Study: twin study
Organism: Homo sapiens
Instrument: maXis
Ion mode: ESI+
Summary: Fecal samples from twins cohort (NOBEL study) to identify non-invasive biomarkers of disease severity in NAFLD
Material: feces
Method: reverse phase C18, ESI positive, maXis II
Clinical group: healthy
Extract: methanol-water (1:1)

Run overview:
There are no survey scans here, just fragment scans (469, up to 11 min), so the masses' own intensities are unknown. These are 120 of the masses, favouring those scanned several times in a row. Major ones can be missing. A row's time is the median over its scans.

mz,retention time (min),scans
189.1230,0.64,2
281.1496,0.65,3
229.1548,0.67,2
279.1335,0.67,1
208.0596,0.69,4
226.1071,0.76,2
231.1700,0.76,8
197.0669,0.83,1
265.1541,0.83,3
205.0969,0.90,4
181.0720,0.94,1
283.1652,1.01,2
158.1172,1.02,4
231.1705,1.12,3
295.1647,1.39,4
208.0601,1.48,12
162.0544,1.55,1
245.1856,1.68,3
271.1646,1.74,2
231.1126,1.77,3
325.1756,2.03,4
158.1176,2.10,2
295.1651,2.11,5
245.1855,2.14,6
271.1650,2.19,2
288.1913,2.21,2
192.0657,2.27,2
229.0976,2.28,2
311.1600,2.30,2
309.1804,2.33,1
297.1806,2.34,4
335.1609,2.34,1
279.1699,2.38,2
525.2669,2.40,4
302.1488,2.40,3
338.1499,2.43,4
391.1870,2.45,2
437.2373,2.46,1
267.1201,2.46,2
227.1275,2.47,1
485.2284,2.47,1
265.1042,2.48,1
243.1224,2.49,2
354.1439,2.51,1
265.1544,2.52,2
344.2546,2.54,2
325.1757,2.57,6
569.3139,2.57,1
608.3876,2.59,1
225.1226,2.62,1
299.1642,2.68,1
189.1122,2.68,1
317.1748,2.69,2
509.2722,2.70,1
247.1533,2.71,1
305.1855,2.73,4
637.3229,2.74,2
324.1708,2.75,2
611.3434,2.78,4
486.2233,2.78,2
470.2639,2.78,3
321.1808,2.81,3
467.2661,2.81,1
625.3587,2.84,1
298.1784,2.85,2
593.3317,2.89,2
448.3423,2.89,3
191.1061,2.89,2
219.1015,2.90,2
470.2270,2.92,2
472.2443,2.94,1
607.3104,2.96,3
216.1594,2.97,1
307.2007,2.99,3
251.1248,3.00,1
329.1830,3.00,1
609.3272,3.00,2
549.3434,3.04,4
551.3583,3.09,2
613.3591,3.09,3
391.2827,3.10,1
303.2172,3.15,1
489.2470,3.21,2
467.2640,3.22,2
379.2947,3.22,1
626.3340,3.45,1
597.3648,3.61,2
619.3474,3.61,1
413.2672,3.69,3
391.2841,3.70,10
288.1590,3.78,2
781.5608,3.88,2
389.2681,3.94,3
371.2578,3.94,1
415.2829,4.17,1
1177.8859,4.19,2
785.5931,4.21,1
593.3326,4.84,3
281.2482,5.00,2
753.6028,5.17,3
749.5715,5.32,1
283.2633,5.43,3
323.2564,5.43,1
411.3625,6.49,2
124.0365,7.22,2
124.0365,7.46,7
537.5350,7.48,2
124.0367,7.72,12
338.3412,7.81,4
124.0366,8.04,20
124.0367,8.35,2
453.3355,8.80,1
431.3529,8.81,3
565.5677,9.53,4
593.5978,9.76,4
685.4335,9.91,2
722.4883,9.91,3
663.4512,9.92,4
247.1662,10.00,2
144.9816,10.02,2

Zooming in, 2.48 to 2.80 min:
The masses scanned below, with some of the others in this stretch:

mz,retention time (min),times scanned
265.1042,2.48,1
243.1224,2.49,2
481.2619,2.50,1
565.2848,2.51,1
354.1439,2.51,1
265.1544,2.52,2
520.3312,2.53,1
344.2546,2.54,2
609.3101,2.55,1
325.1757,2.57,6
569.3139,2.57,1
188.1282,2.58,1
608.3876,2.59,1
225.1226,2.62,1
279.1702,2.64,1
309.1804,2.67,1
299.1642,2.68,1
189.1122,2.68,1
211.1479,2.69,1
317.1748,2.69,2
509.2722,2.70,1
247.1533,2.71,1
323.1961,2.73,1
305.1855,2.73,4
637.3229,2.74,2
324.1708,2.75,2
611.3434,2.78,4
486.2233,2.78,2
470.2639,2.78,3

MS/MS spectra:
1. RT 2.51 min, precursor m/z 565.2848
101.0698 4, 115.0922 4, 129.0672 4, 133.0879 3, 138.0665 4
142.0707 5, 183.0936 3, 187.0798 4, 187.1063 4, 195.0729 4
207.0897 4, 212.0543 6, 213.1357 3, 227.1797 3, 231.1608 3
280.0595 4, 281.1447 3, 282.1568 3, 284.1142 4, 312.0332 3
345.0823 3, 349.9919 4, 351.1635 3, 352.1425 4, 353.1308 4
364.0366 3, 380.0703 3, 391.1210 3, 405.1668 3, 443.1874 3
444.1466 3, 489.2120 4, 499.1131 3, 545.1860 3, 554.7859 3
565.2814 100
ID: Tentative composition C24H46NaO13+. Another ion of the same compound would help confirm this.

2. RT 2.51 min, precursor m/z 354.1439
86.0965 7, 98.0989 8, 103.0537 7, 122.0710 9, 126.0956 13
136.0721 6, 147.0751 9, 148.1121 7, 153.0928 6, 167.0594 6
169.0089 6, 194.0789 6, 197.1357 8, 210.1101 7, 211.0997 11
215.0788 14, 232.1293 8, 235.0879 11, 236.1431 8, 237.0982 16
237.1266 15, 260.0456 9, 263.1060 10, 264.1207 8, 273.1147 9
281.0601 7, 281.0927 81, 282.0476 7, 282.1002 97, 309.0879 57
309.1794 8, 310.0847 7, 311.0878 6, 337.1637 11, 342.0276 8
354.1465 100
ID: Formula candidates: C19H20N3O4+ 0.52. The first would be C19H19N3O4 as [M+H]+. If C19H20N3O4+: assigned ions: 309.0879 C17H13N2O4+, 282.1002 C19H12N3+, 281.0927 C16H13N2O3+, 263.1060 C18H15O2+, 237.1266 C17H17O+, 236.1431 C17H18N+, 167.0594 C11H7N2+, 148.1121 C10H14N+, 147.0751 C5H11N2O3+, 136.0721 C3H10N3O3+, 122.0710 C6H8N3+, 103.0537 C8H7+, 86.0965 C5H12N+.

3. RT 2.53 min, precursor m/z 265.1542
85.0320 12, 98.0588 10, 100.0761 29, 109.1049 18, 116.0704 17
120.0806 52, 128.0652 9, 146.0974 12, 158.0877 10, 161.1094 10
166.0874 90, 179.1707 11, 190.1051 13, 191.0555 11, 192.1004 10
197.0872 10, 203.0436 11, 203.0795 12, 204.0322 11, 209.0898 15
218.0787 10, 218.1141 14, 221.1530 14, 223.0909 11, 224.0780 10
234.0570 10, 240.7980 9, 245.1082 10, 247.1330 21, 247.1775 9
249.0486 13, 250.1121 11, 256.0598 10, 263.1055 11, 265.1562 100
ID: Low-mass fragments fit 120.0806 C8H10N+, 116.0704 C5H10NO2+, 100.0761 C5H10NO+. Often a marker: 120.0806 (phenylalanine immonium); isomers are possible.

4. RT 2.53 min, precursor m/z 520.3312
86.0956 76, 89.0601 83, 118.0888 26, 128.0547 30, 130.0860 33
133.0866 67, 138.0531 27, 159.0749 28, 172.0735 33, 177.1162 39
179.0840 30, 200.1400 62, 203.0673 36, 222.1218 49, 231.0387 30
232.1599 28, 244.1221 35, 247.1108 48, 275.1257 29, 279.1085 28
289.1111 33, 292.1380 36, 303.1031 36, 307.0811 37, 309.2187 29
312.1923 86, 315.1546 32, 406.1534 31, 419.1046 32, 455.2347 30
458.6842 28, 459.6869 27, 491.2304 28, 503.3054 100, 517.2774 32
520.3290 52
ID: Tentative composition C22H50NO12+.

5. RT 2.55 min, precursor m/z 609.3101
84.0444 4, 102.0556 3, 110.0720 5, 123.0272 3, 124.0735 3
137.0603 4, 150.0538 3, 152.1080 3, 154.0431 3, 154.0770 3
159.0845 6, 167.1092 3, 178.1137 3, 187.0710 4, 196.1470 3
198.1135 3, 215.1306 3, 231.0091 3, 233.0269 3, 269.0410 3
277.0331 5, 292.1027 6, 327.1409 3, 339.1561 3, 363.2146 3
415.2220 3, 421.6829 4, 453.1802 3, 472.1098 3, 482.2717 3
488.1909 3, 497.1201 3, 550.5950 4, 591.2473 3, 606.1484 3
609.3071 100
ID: Tentative composition C26H50NaO14+. Another ion of the same compound would help confirm this.

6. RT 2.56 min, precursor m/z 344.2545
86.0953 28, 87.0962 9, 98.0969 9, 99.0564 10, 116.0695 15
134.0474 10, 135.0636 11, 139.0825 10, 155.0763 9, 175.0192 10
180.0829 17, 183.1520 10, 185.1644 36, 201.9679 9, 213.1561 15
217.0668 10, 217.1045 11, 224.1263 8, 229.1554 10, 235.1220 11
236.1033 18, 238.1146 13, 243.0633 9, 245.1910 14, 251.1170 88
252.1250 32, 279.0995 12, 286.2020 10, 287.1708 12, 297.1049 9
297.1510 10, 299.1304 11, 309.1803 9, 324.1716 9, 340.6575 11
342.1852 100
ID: Tentative composition C17H34N3O4+. This scan alone may not settle the call. Much of the strong signal is not assigned to this ion.

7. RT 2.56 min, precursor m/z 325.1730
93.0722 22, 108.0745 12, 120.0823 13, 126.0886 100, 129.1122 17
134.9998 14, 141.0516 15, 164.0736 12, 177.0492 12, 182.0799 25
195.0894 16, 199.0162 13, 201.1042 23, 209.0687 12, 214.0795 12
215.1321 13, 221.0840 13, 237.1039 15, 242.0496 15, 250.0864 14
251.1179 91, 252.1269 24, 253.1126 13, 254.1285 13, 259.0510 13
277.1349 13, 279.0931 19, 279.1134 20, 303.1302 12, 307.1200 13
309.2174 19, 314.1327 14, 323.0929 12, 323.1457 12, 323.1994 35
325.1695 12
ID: Tentative composition C16H25N2O5+. This scan alone may not settle the call.

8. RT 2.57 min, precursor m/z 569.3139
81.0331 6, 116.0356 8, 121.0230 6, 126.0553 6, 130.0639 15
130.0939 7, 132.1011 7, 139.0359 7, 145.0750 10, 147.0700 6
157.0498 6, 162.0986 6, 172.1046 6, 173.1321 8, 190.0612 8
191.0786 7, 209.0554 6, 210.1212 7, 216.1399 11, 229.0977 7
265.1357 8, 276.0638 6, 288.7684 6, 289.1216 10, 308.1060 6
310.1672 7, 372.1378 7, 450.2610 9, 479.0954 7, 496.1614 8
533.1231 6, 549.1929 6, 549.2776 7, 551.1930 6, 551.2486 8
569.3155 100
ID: Tentative composition C24H50NaO13+. Another ion of the same compound would help confirm this.

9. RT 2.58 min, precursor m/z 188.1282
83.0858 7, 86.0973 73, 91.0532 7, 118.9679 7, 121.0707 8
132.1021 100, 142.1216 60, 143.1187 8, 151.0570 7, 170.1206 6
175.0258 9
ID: Likely formula C9H17NO3 ([M+H]+, ion C9H18NO3+). This scan alone may not settle the call.
Peaks: m/z 83.0858 C6H11+ (C3H7NO3 lost) | m/z 91.0532 C7H7+ | m/z 132.1021 C6H14NO2+ (C3H4O lost) | m/z 142.1216 C8H16NO+ (CH2O2 lost)

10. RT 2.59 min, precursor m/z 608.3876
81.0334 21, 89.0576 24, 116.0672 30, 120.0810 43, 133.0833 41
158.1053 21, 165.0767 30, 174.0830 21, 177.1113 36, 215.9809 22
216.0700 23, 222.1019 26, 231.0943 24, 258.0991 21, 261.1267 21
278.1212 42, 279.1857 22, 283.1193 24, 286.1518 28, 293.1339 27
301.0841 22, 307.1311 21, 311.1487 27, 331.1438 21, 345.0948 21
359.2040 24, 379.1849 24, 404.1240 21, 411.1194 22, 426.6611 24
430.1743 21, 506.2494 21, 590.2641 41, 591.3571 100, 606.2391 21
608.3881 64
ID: Precursor loses NH3 to 591.3571. Low-mass fragments fit 120.0810 C8H10N+. Often a marker: 120.0810 (phenylalanine immonium); isomers are possible.

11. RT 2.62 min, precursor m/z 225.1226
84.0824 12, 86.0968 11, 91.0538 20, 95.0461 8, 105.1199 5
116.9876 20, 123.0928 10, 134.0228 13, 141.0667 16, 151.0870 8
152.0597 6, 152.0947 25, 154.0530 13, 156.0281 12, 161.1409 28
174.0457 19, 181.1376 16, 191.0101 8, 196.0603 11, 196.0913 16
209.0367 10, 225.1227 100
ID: Tentative composition C11H17N2O3+. This scan alone may not settle the call.

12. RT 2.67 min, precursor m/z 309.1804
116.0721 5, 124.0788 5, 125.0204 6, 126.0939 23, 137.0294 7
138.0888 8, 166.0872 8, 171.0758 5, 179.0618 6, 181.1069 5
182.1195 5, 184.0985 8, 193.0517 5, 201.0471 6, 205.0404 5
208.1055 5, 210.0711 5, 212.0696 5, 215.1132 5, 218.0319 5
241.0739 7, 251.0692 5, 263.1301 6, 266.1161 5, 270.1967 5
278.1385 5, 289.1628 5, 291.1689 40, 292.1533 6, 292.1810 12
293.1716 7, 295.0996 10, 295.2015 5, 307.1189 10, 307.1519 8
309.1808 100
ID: Likely formula C16H24N2O4 ([M+H]+, ion C16H25N2O4+).

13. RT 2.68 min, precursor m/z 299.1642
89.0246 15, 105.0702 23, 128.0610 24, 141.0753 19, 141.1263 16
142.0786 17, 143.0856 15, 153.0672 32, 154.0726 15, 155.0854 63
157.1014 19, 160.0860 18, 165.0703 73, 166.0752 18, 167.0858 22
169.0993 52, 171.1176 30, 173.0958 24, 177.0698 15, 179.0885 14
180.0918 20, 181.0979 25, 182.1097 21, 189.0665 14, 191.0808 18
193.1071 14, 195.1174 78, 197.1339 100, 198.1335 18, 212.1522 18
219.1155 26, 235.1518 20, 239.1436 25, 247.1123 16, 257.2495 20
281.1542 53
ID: Composition C19H23O3+; not identified further.

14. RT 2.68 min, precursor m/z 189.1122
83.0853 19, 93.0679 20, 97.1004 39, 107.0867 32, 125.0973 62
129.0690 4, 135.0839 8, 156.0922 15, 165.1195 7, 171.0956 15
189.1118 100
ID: Composition C9H17O4+; not identified further. This scan alone may not settle the call.

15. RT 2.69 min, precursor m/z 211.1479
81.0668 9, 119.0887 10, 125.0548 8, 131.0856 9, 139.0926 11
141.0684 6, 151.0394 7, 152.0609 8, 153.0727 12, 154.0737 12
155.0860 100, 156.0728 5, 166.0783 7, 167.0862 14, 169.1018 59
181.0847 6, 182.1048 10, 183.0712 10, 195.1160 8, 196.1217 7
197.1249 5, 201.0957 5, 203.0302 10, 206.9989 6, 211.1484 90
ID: Tentative composition C16H19+.

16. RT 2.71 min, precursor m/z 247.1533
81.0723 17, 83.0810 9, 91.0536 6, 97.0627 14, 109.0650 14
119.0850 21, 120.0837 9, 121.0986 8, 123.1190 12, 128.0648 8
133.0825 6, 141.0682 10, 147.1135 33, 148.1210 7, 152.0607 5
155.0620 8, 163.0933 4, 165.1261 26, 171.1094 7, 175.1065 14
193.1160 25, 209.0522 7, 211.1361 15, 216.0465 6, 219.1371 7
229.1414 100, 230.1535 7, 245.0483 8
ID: Likely formula C12H22O5 ([M+H]+, ion C12H23O5+). This scan alone may not settle the call.
Ranked candidates for C12H22O5 [M+H]+: 29% 3-hydroxydodecanedioic acid, O=C(O)CCCCCCCCC(O)CC(=O)O | 4% 6-hydroxydodecanedioic acid, O=C(O)CCCCCC(O)CCCCC(=O)O | 4% 5-hydroxydodecanedioic acid, O=C(O)CCCCCCC(O)CCCC(=O)O | 4% 4-hydroxydodecanedioic acid, O=C(O)CCCCCCCC(O)CCC(=O)O (in silico) | 59% none of these
Peaks: m/z 91.0536 C7H7+ | m/z 109.0650 C7H9O+ | m/z 119.0850 C9H11+ | m/z 165.1261 C11H17O+ | m/z 229.1414 C12H21O4+ (H2O lost)

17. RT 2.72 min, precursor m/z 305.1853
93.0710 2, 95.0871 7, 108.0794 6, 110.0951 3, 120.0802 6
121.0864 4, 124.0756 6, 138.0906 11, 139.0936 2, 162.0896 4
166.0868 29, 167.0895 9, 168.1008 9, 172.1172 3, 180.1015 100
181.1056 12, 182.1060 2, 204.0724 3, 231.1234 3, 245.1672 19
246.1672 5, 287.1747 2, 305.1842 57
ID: Likely formula C17H24N2O3 ([M+H]+, ion C17H25N2O3+). This scan alone may not settle the call.
Peaks: m/z 108.0794 C7H10N+ (C10H15NO3 lost) | m/z 120.0802 C8H10N+ (C9H15NO3 lost) | m/z 121.0864 C5H13O3+ (C12H12N2 lost) | m/z 124.0756 C7H10NO+ (C10H15NO2 lost) | m/z 138.0906 C8H12NO+ (C9H13NO2 lost) | m/z 168.1008 C9H14NO2+ (C8H11NO lost) | m/z 180.1015 C10H14NO2+ (C7H11NO lost) | m/z 305.1842 precursor

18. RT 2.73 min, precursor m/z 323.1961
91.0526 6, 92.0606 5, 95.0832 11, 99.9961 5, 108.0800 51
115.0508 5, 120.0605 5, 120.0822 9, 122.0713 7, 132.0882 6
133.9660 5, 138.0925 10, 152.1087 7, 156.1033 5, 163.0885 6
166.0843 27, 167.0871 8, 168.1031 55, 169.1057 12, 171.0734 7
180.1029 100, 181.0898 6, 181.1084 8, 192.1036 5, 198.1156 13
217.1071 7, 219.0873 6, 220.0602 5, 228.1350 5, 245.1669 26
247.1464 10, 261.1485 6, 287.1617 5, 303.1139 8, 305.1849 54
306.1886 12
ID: Tentative composition C17H27N2O4+. Another ion of the same compound would help confirm this.

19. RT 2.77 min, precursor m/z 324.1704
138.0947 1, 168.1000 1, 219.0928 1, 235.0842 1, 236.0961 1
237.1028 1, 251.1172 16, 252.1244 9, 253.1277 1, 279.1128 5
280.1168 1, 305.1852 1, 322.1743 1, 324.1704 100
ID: [M+H]+ of C19H21N3O2; a weak lead is COc1ccc(-c2nc3ccc(C)cn3c2CC(=O)N(C)C)cc1 or something close to it. Likely class: Azoles.
Ranked candidates for C19H21N3O2 [M+H]+: 13% COc1ccc(-c2nc3ccc(C)cn3c2CC(=O)N(C)C)cc1 | 6% Cc1ccc(-c2[nH]c3cc(=O)c(C)cn3c2CC(=O)N(C)C)cc1 | 5% Cc1ccc(-c2nc3c(O)cc(C)cn3c2CC(=O)N(C)C)cc1 | 76% none of these
Peaks: m/z 235.0842 C15H11N2O+ (C4H11NO lost) | m/z 237.1028 C15H13N2O+ (C4H9NO lost) | m/z 251.1172 C16H15N2O+ (C3H7NO lost) | m/z 252.1244 C16H16N2O+• | m/z 279.1128 C17H15N2O2+ (C2H7N lost) | m/z 324.1704 precursor

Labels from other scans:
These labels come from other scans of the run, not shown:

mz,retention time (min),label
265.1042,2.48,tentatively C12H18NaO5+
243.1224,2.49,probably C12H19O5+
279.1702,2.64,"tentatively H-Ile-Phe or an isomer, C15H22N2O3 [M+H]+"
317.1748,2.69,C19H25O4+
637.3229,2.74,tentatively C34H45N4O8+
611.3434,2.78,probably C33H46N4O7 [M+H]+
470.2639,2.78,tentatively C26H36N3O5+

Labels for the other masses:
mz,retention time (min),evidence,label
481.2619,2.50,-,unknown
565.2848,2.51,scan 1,tentatively C24H46NaO13+
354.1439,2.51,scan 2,unknown
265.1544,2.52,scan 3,unknown
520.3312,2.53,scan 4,tentatively C22H50NO12+
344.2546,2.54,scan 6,tentatively C17H34N3O4+ (the spectrum may be mixed)
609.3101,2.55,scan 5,tentatively C26H50NaO14+
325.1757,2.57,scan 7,tentatively C16H25N2O5+
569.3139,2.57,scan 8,tentatively C24H50NaO13+
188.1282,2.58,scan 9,probably C9H17NO3 [M+H]+
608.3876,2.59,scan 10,unknown
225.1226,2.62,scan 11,tentatively C11H17N2O3+
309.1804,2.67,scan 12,probably C16H24N2O4 [M+H]+
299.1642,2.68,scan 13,probably C19H23O3+
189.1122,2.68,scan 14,probably C9H17O4+
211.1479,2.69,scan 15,tentatively C16H19+
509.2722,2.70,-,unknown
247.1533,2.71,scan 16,probably C12H22O5 [M+H]+
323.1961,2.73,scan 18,tentatively C17H27N2O4+
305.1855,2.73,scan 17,probably C17H24N2O3 [M+H]+
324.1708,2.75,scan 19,"tentatively COc1ccc(-c2nc3ccc(C)cn3c2CC(=O)N(C)C)cc1 or an isomer, C19H21N3O2 [M+H]+"
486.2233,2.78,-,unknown